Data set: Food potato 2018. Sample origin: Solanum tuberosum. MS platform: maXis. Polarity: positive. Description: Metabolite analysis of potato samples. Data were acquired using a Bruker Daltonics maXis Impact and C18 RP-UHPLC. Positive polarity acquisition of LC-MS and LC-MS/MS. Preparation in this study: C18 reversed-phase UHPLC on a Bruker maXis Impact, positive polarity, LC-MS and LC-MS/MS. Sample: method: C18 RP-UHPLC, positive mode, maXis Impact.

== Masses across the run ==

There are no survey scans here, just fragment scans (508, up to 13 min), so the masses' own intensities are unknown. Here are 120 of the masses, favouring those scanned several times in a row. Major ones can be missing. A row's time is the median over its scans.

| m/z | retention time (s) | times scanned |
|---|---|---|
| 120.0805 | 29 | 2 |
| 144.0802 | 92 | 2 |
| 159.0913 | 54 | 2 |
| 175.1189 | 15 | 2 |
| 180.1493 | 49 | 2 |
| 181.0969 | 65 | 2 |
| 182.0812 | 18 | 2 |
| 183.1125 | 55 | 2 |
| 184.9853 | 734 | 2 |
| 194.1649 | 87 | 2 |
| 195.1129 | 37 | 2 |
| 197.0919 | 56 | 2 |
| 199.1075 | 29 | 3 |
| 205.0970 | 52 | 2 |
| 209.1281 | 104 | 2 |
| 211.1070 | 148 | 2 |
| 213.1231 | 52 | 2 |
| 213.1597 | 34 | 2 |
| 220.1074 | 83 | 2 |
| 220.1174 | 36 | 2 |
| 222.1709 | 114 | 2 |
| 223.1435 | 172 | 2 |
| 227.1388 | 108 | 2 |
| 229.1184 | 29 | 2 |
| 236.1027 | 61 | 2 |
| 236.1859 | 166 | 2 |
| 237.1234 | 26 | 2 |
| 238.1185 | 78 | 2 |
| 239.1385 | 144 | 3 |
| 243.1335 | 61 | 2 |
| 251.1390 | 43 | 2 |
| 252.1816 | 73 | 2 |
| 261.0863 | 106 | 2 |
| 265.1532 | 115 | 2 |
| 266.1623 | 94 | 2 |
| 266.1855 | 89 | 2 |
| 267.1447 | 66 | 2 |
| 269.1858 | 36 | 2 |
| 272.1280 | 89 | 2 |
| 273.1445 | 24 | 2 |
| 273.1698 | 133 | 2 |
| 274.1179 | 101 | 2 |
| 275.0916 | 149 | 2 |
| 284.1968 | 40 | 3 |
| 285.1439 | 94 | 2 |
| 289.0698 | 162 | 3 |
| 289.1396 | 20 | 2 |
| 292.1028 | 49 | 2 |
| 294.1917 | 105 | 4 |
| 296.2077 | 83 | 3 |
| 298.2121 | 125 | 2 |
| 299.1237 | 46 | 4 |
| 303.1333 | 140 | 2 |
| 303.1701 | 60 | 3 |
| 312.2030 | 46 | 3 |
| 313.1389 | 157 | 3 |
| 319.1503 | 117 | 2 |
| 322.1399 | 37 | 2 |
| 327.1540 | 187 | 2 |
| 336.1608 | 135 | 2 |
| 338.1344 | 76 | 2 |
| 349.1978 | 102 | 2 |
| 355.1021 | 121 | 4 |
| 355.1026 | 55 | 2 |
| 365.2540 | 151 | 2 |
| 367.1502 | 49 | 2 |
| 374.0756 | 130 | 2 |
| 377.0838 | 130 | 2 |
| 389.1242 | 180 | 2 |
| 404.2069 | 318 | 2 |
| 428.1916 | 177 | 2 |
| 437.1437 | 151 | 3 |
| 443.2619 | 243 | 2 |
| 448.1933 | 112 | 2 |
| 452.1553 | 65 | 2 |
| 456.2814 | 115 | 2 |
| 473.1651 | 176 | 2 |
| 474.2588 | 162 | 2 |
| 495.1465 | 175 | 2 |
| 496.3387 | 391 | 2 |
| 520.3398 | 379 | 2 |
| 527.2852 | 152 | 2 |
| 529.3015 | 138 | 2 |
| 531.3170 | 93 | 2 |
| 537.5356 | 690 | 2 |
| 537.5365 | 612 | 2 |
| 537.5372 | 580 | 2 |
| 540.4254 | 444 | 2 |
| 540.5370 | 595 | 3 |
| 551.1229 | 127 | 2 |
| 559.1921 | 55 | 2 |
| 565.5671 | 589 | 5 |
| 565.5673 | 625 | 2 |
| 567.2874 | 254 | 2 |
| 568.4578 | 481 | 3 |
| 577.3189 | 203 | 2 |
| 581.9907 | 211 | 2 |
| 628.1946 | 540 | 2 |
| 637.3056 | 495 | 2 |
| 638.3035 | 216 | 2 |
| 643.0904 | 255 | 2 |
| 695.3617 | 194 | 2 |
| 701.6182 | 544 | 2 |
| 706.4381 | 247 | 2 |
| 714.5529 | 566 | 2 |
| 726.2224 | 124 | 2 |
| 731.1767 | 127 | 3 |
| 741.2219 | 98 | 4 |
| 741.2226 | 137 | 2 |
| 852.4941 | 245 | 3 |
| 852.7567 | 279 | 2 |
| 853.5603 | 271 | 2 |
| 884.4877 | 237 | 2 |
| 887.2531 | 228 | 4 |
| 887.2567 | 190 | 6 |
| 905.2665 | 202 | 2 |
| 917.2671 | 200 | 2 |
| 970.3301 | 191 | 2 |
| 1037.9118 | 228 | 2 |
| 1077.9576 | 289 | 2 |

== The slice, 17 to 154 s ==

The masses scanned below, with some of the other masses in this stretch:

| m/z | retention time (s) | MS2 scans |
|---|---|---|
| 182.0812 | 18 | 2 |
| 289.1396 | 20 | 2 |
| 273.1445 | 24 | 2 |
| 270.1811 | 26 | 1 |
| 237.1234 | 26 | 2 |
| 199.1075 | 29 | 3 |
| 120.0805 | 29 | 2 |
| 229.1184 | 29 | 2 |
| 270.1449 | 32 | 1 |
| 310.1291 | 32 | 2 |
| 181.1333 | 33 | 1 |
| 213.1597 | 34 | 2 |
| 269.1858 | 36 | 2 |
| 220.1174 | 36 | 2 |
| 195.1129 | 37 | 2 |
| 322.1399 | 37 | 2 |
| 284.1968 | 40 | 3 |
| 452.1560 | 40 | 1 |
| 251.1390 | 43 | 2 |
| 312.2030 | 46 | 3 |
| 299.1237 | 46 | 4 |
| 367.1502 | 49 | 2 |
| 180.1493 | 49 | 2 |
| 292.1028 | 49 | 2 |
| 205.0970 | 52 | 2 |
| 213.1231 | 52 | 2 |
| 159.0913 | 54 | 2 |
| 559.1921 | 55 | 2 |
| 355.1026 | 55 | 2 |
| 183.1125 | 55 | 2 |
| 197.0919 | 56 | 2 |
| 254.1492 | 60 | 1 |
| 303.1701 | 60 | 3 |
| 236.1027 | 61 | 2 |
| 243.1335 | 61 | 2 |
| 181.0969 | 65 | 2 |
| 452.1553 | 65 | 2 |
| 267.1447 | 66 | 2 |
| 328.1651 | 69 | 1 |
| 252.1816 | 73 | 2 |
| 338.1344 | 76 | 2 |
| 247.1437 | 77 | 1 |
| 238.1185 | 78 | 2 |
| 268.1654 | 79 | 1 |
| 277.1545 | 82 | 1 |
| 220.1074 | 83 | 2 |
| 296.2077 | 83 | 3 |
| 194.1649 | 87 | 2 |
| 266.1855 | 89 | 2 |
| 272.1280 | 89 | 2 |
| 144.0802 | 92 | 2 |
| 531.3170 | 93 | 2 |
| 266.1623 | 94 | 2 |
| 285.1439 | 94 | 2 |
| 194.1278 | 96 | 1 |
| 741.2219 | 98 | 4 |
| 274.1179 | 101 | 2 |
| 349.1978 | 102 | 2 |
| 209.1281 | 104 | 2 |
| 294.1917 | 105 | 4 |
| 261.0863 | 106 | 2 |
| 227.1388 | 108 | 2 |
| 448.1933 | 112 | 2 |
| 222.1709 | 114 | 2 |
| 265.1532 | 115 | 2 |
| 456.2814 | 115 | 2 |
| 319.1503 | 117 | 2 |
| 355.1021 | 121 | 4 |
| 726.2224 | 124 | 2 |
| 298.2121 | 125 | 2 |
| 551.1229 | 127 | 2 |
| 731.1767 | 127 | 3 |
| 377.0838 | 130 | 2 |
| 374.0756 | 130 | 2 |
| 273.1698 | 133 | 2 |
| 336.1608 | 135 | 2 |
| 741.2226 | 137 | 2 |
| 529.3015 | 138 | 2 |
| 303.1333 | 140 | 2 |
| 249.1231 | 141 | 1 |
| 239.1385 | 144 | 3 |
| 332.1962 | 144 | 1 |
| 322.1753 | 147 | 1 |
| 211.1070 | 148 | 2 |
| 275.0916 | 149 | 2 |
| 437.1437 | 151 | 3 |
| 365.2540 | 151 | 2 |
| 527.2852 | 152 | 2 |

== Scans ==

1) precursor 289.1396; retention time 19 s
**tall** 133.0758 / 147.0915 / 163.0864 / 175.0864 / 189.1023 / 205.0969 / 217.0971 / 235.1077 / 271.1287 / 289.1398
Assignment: C12H21N2O6+; most likely C12H20N2O6 as [M+H]+. No structure assigned. (p = 1.00). Likely class: Diazines.
Candidates for C12H20N2O6 [M+H]+, with the chance of each: 4-[6-(2,3,4-trihydroxybutyl)pyrazin-2-yl]butane-1,2,3-triol, OCC(O)C(O)Cc1cncc(CC(O)C(O)CO)n1: 9%; 4-[5-(2,3,4-trihydroxybutyl)pyrazin-2-yl]butane-1,2,3-triol, OCC(O)C(O)Cc1cnc(CC(O)C(O)CO)cn1 (in silico): 6%; something else: 85%
Peak formulas, by exact mass: 133.0758 C8H9N2+; 147.0915 C9H11N2+; 163.0864 C9H11N2O+; 175.0864 C10H11N2O+; 189.1023 C11H13N2O+; 205.0969 C11H13N2O2+; 217.0971 C12H13N2O2+; 235.1077 C12H15N2O3+ (3 H2O lost); 271.1287 C12H19N2O5+ (H2O lost); 289.1398 C12H21N2O6+ (precursor)

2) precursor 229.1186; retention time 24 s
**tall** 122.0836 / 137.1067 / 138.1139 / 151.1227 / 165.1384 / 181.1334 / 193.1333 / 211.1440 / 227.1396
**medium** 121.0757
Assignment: C10H17N2O4+; most likely C10H16N2O4 as [M+H]+. No structure assigned. (p = 0.97). Likely class: Diazines.
Candidates for C10H16N2O4 [M+H]+, with the chance of each: 1-(5,6-dimethylpyrazin-2-yl)butane-1,2,3,4-tetrol, Cc1ncc(C(O)C(O)C(O)CO)nc1C: 11%; 1-(5-ethylpyrazin-2-yl)butane-1,2,3,4-tetrol, CCc1cnc(C(O)C(O)C(O)CO)cn1: 5%; something else: 84%
Peak formulas, by exact mass: 121.0757 C7H9N2+; 122.0836 C7H10N2+•; 137.1067 C8H13N2+ (C2H4O4 lost); 151.1227 C9H15N2+ (CH2O4 lost)

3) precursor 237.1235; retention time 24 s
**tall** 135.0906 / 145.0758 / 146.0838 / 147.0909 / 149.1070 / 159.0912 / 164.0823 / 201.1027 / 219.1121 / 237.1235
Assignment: Tentative composition C12H17N2O3+. (p = 0.77).
Peak formulas, by exact mass: 135.0906 C8H11N2+; 145.0758 C9H9N2+ (C3H8O3 lost); 146.0838 C9H10N2+•; 147.0909 C9H11N2+ (C3H6O3 lost); 149.1070 C9H13N2+ (C3H4O3 lost); 159.0912 C10H11N2+ (C2H6O3 lost); 164.0823 C10H12O2+•; 219.1121 C12H15N2O2+ (H2O lost); 237.1235 C12H17N2O3+ (precursor)

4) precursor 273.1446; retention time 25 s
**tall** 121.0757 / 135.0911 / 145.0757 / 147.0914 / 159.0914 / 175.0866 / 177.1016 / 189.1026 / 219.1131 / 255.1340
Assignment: C12H21N2O5+; most likely C12H20N2O5 as [M+H]+. No structure assigned. (p = 0.99). Likely class: Diazines.
Candidates for C12H20N2O5 [M+H]+, with the chance of each: 4-[5-(3,4-dihydroxybutyl)pyrazin-2-yl]butane-1,2,3-triol, OCC(O)CCc1cnc(CC(O)C(O)CO)cn1: 18%; something else: 82%
Peak formulas, by exact mass: 121.0757 C7H9N2+; 135.0911 C8H11N2+; 145.0757 C9H9N2+; 147.0914 C9H11N2+; 159.0914 C10H11N2+; 175.0866 C10H11N2O+; 177.1016 C10H13N2O+; 219.1131 C12H15N2O2+ (3 H2O lost); 255.1340 C12H19N2O4+ (H2O lost)

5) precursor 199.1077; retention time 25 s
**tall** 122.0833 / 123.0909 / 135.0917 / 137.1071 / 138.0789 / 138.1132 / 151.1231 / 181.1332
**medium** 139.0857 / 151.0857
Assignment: C9H15N2O3+; most likely C9H14N2O3 as [M+H]+. No structure assigned. (p = 0.95).
Peak formulas, by exact mass: 122.0833 C7H10N2+•; 123.0909 C7H11N2+ (C2H4O3 lost); 135.0917 C8H11N2+ (CH2O2 + H2O lost); 137.1071 C8H13N2+ (CH2O3 lost); 138.0789 C7H10N2O+•; 139.0857 C7H11N2O+ (C2H4O2 lost); 151.0857 C8H11N2O+ (CH4O2 lost)

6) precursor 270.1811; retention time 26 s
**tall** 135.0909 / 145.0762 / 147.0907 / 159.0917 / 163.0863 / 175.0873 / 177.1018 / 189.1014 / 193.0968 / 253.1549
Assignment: Tentative composition C13H24N3O3+. (p = 0.51).
Peak formulas, by exact mass: 135.0909 C8H11N2+; 145.0762 C9H9N2+; 147.0907 C9H11N2+; 159.0917 C10H11N2+; 177.1018 C10H13N2O+; 189.1014 C11H13N2O+; 193.0968 C10H13N2O2+; 253.1549 C13H21N2O3+ (NH3 lost)

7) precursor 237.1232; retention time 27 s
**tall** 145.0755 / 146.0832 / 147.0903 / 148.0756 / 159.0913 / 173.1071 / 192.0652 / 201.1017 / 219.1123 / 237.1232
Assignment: Comes out with scan 4, and the two masses fit one molecule, C12H20N2O5, as [M+H]+ there and [M+H-2H2O]+ here. So this ion is probably C12H17N2O3+.
Peak formulas, by exact mass: 145.0755 C9H9N2+ (C3H8O3 lost); 146.0832 C9H10N2+•; 147.0903 C9H11N2+ (C3H6O3 lost); 148.0756 C9H10NO+ (C3H7NO2 lost); 159.0913 C10H11N2+ (C2H6O3 lost); 173.1071 C11H13N2+ (CH2O2 + H2O lost); 192.0652 C10H10NO3+ (C2H7N lost); 201.1017 C12H13N2O+ (2 H2O lost); 219.1123 C12H15N2O2+ (H2O lost); 237.1232 C12H17N2O3+ (precursor)

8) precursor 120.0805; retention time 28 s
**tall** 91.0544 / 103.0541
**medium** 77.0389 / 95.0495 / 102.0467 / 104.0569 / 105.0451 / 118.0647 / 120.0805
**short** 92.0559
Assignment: The ion is C8H10N+. (p = 1.00).
Peak formulas, by exact mass: 77.0389 C6H5+ (C2H5N lost); 91.0544 C7H7+ (CH3N lost); 103.0541 C8H7+ (NH3 lost); 120.0805 C8H10N+ (precursor)

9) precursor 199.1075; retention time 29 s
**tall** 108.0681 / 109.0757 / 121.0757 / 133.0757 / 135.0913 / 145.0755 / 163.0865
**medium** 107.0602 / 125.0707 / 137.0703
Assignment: C9H15N2O3+; most likely C9H14N2O3 as [M+H]+. No structure assigned. (p = 1.00). Likely class: Diazines.
Candidates for C9H14N2O3 [M+H]+, with the chance of each: 2-Methyl-3-(2',3',4'-trihydroxybutyl)pyrazine, Cc1nccnc1CC(O)C(O)CO: 36%; 4-(6-methylpyrazin-2-yl)butane-1,2,3-triol, Cc1cncc(CC(O)C(O)CO)n1: 17%; something else: 47%
Peak formulas, by exact mass: 107.0602 C6H7N2+ (C3H8O3 lost); 108.0681 C6H8N2+•; 109.0757 C6H9N2+ (C3H6O3 lost); 121.0757 C7H9N2+ (C2H6O3 lost); 125.0707 C6H9N2O+ (C3H6O2 lost); 133.0757 C8H9N2+; 135.0913 C8H11N2+ (CH2O2 + H2O lost); 137.0703 C7H9N2O+ (C2H6O2 lost); 145.0755 C9H9N2+ (3 H2O lost); 163.0865 C9H11N2O+ (2 H2O lost)

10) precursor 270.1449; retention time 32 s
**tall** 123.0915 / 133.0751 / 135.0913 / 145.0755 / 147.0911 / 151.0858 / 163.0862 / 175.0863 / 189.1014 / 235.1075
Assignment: C12H20N3O4+; most likely C12H19N3O4 as [M+H]+. No structure assigned. (p = 0.76).
Peak formulas, by exact mass: 123.0915 C7H11N2+; 133.0751 C8H9N2+; 135.0913 C8H11N2+; 145.0755 C9H9N2+; 147.0911 C9H11N2+; 151.0858 C8H11N2O+; 163.0862 C9H11N2O+; 175.0863 C10H11N2O+; 189.1014 C11H13N2O+; 235.1075 C12H15N2O3+ (H2O + NH3 lost)

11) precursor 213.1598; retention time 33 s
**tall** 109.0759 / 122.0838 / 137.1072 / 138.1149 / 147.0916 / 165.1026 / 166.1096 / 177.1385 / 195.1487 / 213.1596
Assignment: C11H21N2O2+; most likely C11H20N2O2 as [M+H]+. No structure assigned. (p = 0.99). Likely class: Azoles.
Peak formulas, by exact mass: 109.0759 C6H9N2+; 122.0838 C7H10N2+•; 137.1072 C8H13N2+ (C3H8O2 lost); 147.0916 C9H11N2+; 165.1026 C9H13N2O+; 166.1096 C9H14N2O+•; 177.1385 C11H17N2+ (2 H2O lost); 195.1487 C11H19N2O+ (H2O lost); 213.1596 C11H21N2O2+ (precursor)

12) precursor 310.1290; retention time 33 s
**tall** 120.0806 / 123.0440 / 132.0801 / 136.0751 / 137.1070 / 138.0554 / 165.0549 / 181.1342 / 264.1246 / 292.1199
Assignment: The ion is C15H20NO6+. A better scan would help confirm this.

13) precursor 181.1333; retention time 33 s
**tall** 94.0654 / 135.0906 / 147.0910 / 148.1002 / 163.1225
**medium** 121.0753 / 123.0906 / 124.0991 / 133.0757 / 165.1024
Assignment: C10H17N2O+; most likely C10H16N2O as [M+H]+. No structure assigned. (p = 0.99).
Peak formulas, by exact mass: 94.0654 C6H8N+ (C4H9NO lost); 121.0753 C7H9N2+ (C3H8O lost); 123.0906 C7H11N2+ (C3H6O lost); 133.0757 C8H9N2+; 135.0906 C8H11N2+ (C2H6O lost); 147.0910 C9H11N2+; 163.1225 C10H15N2+ (H2O lost); 165.1024 C9H13N2O+ (CH4 lost)

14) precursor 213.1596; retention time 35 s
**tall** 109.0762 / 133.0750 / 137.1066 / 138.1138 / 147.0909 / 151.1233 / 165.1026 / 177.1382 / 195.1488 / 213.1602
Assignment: C11H21N2O2+; most likely C11H20N2O2 as [M+H]+. No structure assigned. (p = 0.97). Likely class: Azoles.
Peak formulas, by exact mass: 109.0762 C6H9N2+; 133.0750 C8H9N2+; 137.1066 C8H13N2+ (C3H8O2 lost); 147.0909 C9H11N2+; 151.1233 C9H15N2+ (C2H6O2 lost); 165.1026 C9H13N2O+; 177.1382 C11H17N2+ (2 H2O lost); 195.1488 C11H19N2O+ (H2O lost); 213.1602 C11H21N2O2+ (precursor)

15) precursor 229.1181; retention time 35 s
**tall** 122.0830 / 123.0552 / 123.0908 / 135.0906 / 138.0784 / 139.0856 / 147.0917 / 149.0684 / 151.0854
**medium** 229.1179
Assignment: C10H17N2O4+; most likely C10H16N2O4 as [M+H]+. No structure assigned. (p = 0.98). Likely class: Diazines.
Candidates for C10H16N2O4 [M+H]+, with the chance of each: 1-(5-ethylpyrazin-2-yl)butane-1,2,3,4-tetrol, CCc1cnc(C(O)C(O)C(O)CO)cn1: 18%; 1-(6-ethylpyrazin-2-yl)butane-1,2,3,4-tetrol, CCc1cncc(C(O)C(O)C(O)CO)n1: 14%; 1-(5,6-dimethylpyrazin-2-yl)butane-1,2,3,4-tetrol, Cc1ncc(C(O)C(O)C(O)CO)nc1C: 4%; something else: 64%
Peak formulas, by exact mass: 122.0830 C7H10N2+•; 123.0552 C6H7N2O+; 123.0908 C7H11N2+; 135.0906 C8H11N2+ (C2H6O4 lost); 138.0784 C7H10N2O+•; 139.0856 C7H11N2O+ (C3H6O3 lost); 147.0917 C9H11N2+; 151.0854 C8H11N2O+ (C2H6O3 lost); 229.1179 C10H17N2O4+ (precursor)

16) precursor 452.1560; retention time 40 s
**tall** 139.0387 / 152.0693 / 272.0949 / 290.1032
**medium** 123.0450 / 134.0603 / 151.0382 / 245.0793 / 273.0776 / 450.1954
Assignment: The ion is C21H26NO10+. (p = 0.99). Likely class: Flavonoids.
Peak formulas, by exact mass: 134.0603 C8H8NO+; 139.0387 C7H7O3+; 151.0382 C8H7O3+; 152.0693 C8H10NO2+; 245.0793 C14H13O4+; 273.0776 C18H11NO2+•

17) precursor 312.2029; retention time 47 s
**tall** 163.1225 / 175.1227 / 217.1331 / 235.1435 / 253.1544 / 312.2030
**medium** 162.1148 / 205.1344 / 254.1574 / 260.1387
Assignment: Tentative composition C14H26N5O3+. (p = 0.59).
Peak formulas, by exact mass: 162.1148 C10H14N2+•; 163.1225 C10H15N2+; 175.1227 C11H15N2+; 217.1331 C13H17N2O+; 235.1435 C13H19N2O2+ (CH7N3O lost); 253.1544 C13H21N2O3+ (CH5N3 lost); 312.2030 C14H26N5O3+ (precursor)

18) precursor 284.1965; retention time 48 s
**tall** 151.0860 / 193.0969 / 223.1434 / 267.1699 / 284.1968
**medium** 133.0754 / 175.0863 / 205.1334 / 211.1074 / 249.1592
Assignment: The ion is C14H26N3O3+. (p = 0.93).
Peak formulas, by exact mass: 133.0754 C8H9N2+; 151.0860 C8H11N2O+; 205.1334 C12H17N2O+; 211.1074 C10H15N2O3+ (C4H11N lost); 223.1434 C12H19N2O2+ (C2H7NO lost); 249.1592 C14H21N2O2+ (H2O + NH3 lost); 267.1699 C14H23N2O3+ (NH3 lost)

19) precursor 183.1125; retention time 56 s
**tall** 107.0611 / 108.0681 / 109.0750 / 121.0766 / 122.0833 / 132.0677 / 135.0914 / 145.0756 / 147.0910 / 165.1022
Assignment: C9H15N2O2+; most likely C9H14N2O2 as [M+H]+. No structure assigned. (p = 0.98). Likely class: Diazines.
Peak formulas, by exact mass: 108.0681 C6H8N2+•; 109.0750 C6H9N2+ (C3H6O2 lost); 121.0766 C7H9N2+ (C2H6O2 lost); 122.0833 C7H10N2+•; 132.0677 C8H8N2+•; 135.0914 C8H11N2+ (CH4O2 lost); 147.0910 C9H11N2+ (2 H2O lost); 165.1022 C9H13N2O+ (H2O lost)

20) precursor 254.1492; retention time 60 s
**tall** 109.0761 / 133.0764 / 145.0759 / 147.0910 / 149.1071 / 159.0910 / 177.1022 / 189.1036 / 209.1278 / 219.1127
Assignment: The ion is C12H20N3O3+. This ion alone may not settle the call. (p = 0.92).
Peak formulas, by exact mass: 109.0761 C6H9N2+; 133.0764 C8H9N2+; 145.0759 C9H9N2+; 147.0910 C9H11N2+; 149.1071 C9H13N2+; 159.0910 C10H11N2+; 177.1022 C10H13N2O+ (C2H7NO2 lost); 209.1278 C11H17N2O2+ (CH3NO lost); 219.1127 C12H15N2O2+ (H2O + NH3 lost)

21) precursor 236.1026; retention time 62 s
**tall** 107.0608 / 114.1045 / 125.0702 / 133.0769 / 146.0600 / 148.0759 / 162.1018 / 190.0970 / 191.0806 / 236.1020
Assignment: Tentative composition C11H14N3O3+. (p = 0.62).
Peak formulas, by exact mass: 107.0608 C6H7N2+; 125.0702 C6H9N2O+; 146.0600 C9H8NO+ (C2H6N2O2 lost); 148.0759 C9H10NO+ (C2H4N2O2 lost); 162.1018 C9H12N3+ (C2H2O3 lost); 190.0970 C10H12N3O+ (CH2O2 lost); 191.0806 C10H11N2O2+ (CH3NO lost); 236.1020 C11H14N3O3+ (precursor)

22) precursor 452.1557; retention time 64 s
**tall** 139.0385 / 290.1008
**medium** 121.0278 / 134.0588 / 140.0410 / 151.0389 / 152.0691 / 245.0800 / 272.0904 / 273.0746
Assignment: The ion is C21H26NO10+. (p = 0.99). Likely class: Flavonoids.
Peak formulas, by exact mass: 121.0278 C7H5O2+; 134.0588 C8H8NO+; 139.0385 C7H7O3+; 151.0389 C8H7O3+; 152.0691 C8H10NO2+; 245.0800 C14H13O4+; 272.0904 C15H14NO4+; 273.0746 C15H13O5+; 290.1008 C15H16NO5+

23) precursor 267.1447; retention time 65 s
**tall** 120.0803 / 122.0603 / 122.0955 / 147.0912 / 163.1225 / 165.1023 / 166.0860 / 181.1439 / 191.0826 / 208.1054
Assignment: C12H19N4O3+; most likely C12H18N4O3 as [M+H]+. No structure assigned. (p = 0.77).
Peak formulas, by exact mass: 120.0803 C8H10N+; 122.0603 C7H8NO+; 122.0955 C8H12N+; 147.0912 C9H11N2+; 163.1225 C10H15N2+; 165.1023 C9H13N2O+; 166.0860 C9H12NO2+; 181.1439 C9H17N4+ (C3H2O3 lost)

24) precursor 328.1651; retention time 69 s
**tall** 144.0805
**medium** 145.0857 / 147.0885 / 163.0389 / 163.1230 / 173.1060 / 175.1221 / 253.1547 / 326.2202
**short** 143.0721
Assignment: C18H22N3O3+; most likely C18H21N3O3 as [M+H]+. No structure assigned. (p = 0.71).
Peak formulas, by exact mass: 144.0805 C10H10N+; 163.0389 C9H7O3+; 163.1230 C10H15N2+; 173.1060 C11H13N2+; 175.1221 C11H15N2+

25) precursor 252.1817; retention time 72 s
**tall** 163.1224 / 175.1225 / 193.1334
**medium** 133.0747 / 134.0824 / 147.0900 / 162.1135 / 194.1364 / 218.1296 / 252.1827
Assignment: C12H22N5O+; most likely C12H21N5O as [M+H]+. No structure assigned. (p = 0.93).
Peak formulas, by exact mass: 133.0747 C8H9N2+; 163.1224 C10H15N2+ (C2H7N3O lost); 175.1225 C11H15N2+ (CH7N3O lost); 193.1334 C11H17N2O+ (CH5N3 lost); 252.1827 C12H22N5O+ (precursor)

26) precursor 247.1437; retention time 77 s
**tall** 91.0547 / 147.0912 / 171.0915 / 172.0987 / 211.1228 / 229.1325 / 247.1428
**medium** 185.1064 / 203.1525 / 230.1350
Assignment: The ion is C14H19N2O2+. (p = 0.99).
Peak formulas, by exact mass: 91.0547 C7H7+; 147.0912 C9H11N2+; 171.0915 C11H11N2+ (C3H8O2 lost); 172.0987 C11H12N2+•; 185.1064 C12H13N2+ (C2H6O2 lost); 203.1525 C13H19N2+ (CO2 lost); 211.1228 C14H15N2+ (2 H2O lost); 229.1325 C14H17N2O+ (H2O lost); 247.1428 C14H19N2O2+ (precursor)

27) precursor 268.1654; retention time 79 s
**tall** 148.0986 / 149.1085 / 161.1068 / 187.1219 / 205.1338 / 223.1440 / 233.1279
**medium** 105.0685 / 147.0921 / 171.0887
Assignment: Tentative composition C13H22N3O3+. (p = 0.59).
Peak formulas, by exact mass: 105.0685 C8H9+; 148.0986 C9H12N2+•; 161.1068 C10H13N2+; 187.1219 C12H15N2+; 205.1338 C12H17N2O+ (CH5NO2 lost); 223.1440 C12H19N2O2+ (CH3NO lost); 233.1279 C13H17N2O2+ (H2O + NH3 lost)

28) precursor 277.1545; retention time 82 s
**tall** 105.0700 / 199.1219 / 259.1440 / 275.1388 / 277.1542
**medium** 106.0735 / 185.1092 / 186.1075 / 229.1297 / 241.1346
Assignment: The ion is C15H21N2O3+. (p = 0.96).
Peak formulas, by exact mass: 105.0700 C8H9+; 199.1219 C13H15N2+ (C2H6O3 lost); 259.1440 C15H19N2O2+ (H2O lost); 277.1542 C15H21N2O3+ (precursor)

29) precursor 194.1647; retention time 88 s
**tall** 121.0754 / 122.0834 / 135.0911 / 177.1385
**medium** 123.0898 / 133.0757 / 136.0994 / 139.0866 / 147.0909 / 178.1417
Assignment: C11H20N3+; most likely C11H19N3 as [M+H]+. No structure assigned. (p = 0.99).
Peak formulas, by exact mass: 121.0754 C7H9N2+ (C4H11N lost); 122.0834 C7H10N2+•; 135.0911 C8H11N2+ (C3H9N lost); 177.1385 C11H17N2+ (NH3 lost)

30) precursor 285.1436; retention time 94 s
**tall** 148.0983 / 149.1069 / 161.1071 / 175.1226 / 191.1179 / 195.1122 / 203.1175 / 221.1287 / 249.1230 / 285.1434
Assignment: C13H21N2O5+; most likely C13H20N2O5 as [M+H]+. No structure assigned. (p = 0.93).
Peak formulas, by exact mass: 148.0983 C9H12N2+•; 149.1069 C9H13N2+; 161.1071 C10H13N2+; 175.1226 C11H15N2+; 191.1179 C11H15N2O+ (C2H6O4 lost); 195.1122 C10H15N2O2+ (C3H6O3 lost); 203.1175 C12H15N2O+; 221.1287 C12H17N2O2+ (CH2O2 + H2O lost); 249.1230 C13H17N2O3+ (2 H2O lost); 285.1434 C13H21N2O5+ (precursor)

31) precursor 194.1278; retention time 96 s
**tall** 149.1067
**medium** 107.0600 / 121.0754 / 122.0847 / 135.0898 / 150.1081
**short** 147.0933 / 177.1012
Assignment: Tentative composition C10H16N3O+. This spectrum alone may not be enough to confirm it. (p = 0.83).
Peak formulas, by exact mass: 107.0600 C6H7N2+ (C4H9NO lost); 121.0754 C7H9N2+ (C3H7NO lost); 149.1067 C9H13N2+ (CH3NO lost); 177.1012 C10H13N2O+ (NH3 lost)

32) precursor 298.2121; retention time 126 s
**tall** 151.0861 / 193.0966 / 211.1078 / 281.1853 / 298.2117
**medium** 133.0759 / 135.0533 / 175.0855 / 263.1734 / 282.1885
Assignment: The ion is C15H28N3O3+. (p = 0.99).
Peak formulas, by exact mass: 133.0759 C8H9N2+; 151.0861 C8H11N2O+; 211.1078 C10H15N2O3+ (C5H13N lost); 263.1734 C15H23N2O2+ (H2O + NH3 lost); 281.1853 C15H25N2O3+ (NH3 lost); 298.2117 C15H28N3O3+ (precursor)

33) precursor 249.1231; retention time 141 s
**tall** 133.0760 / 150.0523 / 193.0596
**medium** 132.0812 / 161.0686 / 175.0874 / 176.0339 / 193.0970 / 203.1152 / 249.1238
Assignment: Tentative composition C13H17N2O3+. (p = 0.90).
Peak formulas, by exact mass: 132.0812 C9H10N+; 133.0760 C8H9N2+; 176.0339 C9H6NO3+ (C4H11N lost); 193.0596 C9H9N2O3+ (C4H8 lost); 193.0970 C10H13N2O2+ (C3H4O lost); 249.1238 C13H17N2O3+ (precursor)

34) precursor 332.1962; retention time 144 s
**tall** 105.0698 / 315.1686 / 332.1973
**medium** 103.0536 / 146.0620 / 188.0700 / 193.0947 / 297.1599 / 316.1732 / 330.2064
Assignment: The ion is C18H26N3O3+. (p = 0.94).
Peak formulas, by exact mass: 103.0536 C8H7+; 105.0698 C8H9+; 188.0700 C11H10NO2+; 297.1599 C18H21N2O2+ (H2O + NH3 lost); 315.1686 C18H23N2O3+ (NH3 lost); 332.1973 C18H26N3O3+ (precursor)

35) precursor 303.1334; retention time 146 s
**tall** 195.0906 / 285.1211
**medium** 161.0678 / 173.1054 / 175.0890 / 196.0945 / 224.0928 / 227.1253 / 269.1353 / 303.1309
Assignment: Tentative composition C16H19N2O4+. (p = 0.55).
Peak formulas, by exact mass: 195.0906 C13H11N2+; 224.0928 C14H12N2O+•; 285.1211 C16H17N2O3+ (H2O lost); 303.1309 C16H19N2O4+ (precursor)

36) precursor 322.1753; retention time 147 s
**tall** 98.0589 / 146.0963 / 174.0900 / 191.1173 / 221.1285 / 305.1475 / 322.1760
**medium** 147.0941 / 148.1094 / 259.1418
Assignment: C16H24N3O4+; most likely C16H23N3O4 as [M+H]+. No structure assigned. (p = 0.73).
Peak formulas, by exact mass: 98.0589 C5H8NO+; 146.0963 C10H12N+; 174.0900 C11H12NO+; 191.1173 C11H15N2O+; 221.1285 C12H17N2O2+; 259.1418 C15H19N2O2+ (CH5NO2 lost); 305.1475 C16H21N2O4+ (NH3 lost); 322.1760 C16H24N3O4+ (precursor)

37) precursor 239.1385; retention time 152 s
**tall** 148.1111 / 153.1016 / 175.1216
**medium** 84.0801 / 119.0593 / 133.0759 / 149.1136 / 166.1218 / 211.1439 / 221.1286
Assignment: C12H19N2O3+; most likely C12H18N2O3 as [M+H]+. No structure assigned. (p = 0.80).
Peak formulas, by exact mass: 84.0801 C5H10N+; 119.0593 C7H7N2+; 133.0759 C8H9N2+; 148.1111 C10H14N+ (C2H5NO3 lost); 153.1016 C8H13N2O+ (C4H6O2 lost); 166.1218 C10H16NO+ (C2H3NO2 lost); 175.1216 C11H15N2+ (CH2O2 + H2O lost); 211.1439 C11H19N2O2+ (CO lost); 221.1286 C12H17N2O2+ (H2O lost)

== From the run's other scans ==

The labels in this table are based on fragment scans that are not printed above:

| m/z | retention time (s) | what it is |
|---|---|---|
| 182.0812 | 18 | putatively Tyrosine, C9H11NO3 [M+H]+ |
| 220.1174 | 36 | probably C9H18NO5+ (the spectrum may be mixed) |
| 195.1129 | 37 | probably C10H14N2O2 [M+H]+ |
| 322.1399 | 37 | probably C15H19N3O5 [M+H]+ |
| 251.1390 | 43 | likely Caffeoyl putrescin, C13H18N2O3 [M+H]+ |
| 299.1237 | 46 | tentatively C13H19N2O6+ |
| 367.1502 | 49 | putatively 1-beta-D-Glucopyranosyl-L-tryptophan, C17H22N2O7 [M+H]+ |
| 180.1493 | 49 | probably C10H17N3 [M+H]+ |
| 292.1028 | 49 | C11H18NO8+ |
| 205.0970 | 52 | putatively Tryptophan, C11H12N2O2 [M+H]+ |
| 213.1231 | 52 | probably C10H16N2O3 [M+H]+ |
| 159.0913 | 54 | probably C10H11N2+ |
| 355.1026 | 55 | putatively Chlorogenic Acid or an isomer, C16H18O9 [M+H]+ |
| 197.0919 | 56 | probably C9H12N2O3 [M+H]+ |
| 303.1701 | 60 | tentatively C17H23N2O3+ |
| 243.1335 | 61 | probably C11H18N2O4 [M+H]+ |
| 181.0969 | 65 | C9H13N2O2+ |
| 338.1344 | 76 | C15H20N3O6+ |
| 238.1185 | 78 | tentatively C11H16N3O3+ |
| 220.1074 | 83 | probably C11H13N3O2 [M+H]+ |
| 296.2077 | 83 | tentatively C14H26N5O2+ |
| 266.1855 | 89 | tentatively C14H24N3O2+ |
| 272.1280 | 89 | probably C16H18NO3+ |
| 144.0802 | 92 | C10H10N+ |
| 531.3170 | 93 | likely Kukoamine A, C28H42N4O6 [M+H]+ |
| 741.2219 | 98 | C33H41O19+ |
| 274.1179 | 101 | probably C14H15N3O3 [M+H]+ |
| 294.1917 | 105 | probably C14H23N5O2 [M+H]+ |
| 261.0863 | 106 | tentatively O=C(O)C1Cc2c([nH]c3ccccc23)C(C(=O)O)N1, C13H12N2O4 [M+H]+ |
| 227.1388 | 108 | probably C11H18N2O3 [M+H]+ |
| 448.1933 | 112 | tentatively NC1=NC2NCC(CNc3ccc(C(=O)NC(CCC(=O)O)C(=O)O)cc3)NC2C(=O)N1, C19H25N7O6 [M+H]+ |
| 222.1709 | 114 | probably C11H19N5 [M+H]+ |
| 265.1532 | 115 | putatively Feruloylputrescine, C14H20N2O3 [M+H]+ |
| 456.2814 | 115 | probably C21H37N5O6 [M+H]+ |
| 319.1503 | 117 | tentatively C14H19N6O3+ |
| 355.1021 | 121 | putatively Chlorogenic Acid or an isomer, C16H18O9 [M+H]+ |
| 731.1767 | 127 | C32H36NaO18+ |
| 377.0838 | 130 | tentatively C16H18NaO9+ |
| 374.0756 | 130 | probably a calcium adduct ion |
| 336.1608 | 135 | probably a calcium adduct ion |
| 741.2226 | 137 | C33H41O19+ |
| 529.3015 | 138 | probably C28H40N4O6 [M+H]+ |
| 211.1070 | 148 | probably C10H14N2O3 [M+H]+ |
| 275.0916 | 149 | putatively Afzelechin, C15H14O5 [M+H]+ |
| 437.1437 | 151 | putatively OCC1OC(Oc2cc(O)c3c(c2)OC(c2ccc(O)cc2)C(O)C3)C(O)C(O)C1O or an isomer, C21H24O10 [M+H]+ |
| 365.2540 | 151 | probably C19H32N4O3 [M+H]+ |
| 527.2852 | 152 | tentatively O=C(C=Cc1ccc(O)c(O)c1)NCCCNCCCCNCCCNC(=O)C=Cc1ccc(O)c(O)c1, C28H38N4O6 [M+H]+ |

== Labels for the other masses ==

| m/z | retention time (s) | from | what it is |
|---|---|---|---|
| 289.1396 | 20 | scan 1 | probably C12H20N2O6 [M+H]+ |
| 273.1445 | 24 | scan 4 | probably C12H20N2O5 [M+H]+ |
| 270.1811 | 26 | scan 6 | tentatively C13H24N3O3+ |
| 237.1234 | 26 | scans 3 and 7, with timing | probably [M+H-2H2O]+ of the molecule that gives 273.1445 (C12H20N2O5) |
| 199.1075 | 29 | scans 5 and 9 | probably C9H14N2O3 [M+H]+ |
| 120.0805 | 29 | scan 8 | C8H10N+ |
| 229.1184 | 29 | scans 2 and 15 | probably C10H16N2O4 [M+H]+ |
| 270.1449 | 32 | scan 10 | probably C12H19N3O4 [M+H]+ |
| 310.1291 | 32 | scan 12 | probably C15H20NO6+ |
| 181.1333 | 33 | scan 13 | probably C10H16N2O [M+H]+ |
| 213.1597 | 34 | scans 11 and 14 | probably C11H20N2O2 [M+H]+ |
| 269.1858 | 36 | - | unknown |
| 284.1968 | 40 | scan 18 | C14H26N3O3+ |
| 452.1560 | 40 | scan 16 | C21H26NO10+ |
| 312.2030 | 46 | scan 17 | tentatively C14H26N5O3+ |
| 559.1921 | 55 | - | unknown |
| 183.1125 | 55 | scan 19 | probably C9H14N2O2 [M+H]+ |
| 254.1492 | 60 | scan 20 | probably C12H20N3O3+ |
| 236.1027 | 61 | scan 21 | tentatively C11H14N3O3+ |
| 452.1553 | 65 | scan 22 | C21H26NO10+ |
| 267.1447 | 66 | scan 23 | probably C12H18N4O3 [M+H]+ |
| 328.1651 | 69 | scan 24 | probably C18H21N3O3 [M+H]+ |
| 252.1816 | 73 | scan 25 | probably C12H21N5O [M+H]+ |
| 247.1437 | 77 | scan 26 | C14H19N2O2+ |
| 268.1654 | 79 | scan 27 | tentatively C13H22N3O3+ |
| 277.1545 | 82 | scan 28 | C15H21N2O3+ |
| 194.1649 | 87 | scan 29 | probably C11H19N3 [M+H]+ |
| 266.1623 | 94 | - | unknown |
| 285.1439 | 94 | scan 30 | probably C13H20N2O5 [M+H]+ |
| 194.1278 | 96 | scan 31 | tentatively C10H16N3O+ |
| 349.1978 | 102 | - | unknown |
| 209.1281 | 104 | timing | probably [M+H-H2O]+ of the molecule that gives 227.1388 (C11H18N2O3) |
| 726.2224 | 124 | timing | probably [2M+NH4]+ of the molecule that gives 355.1021 (putatively Chlorogenic Acid or an isomer) |
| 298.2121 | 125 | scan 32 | C15H28N3O3+ |
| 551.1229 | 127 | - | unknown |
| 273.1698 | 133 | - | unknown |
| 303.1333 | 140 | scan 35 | tentatively C16H19N2O4+ |
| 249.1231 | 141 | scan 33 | tentatively C13H17N2O3+ |
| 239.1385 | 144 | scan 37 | probably C12H18N2O3 [M+H]+ |
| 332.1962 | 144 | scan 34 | C18H26N3O3+ |
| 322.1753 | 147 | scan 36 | probably C16H23N3O4 [M+H]+ |

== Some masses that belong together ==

- At 24 s, 2 masses probably come from one molecule, C12H20N2O5: 273.1445 [M+H]+ and 237.1234 [M+H-2H2O]+.
- At 108 s, 2 masses probably come from one molecule, C11H18N2O3: 227.1388 [M+H]+ and 209.1281 [M+H-H2O]+.
- At 121 s, 2 masses probably come from one molecule, putatively Chlorogenic Acid or an isomer (C16H18O9): 355.1021 [M+H]+ and 726.2224 [2M+NH4]+.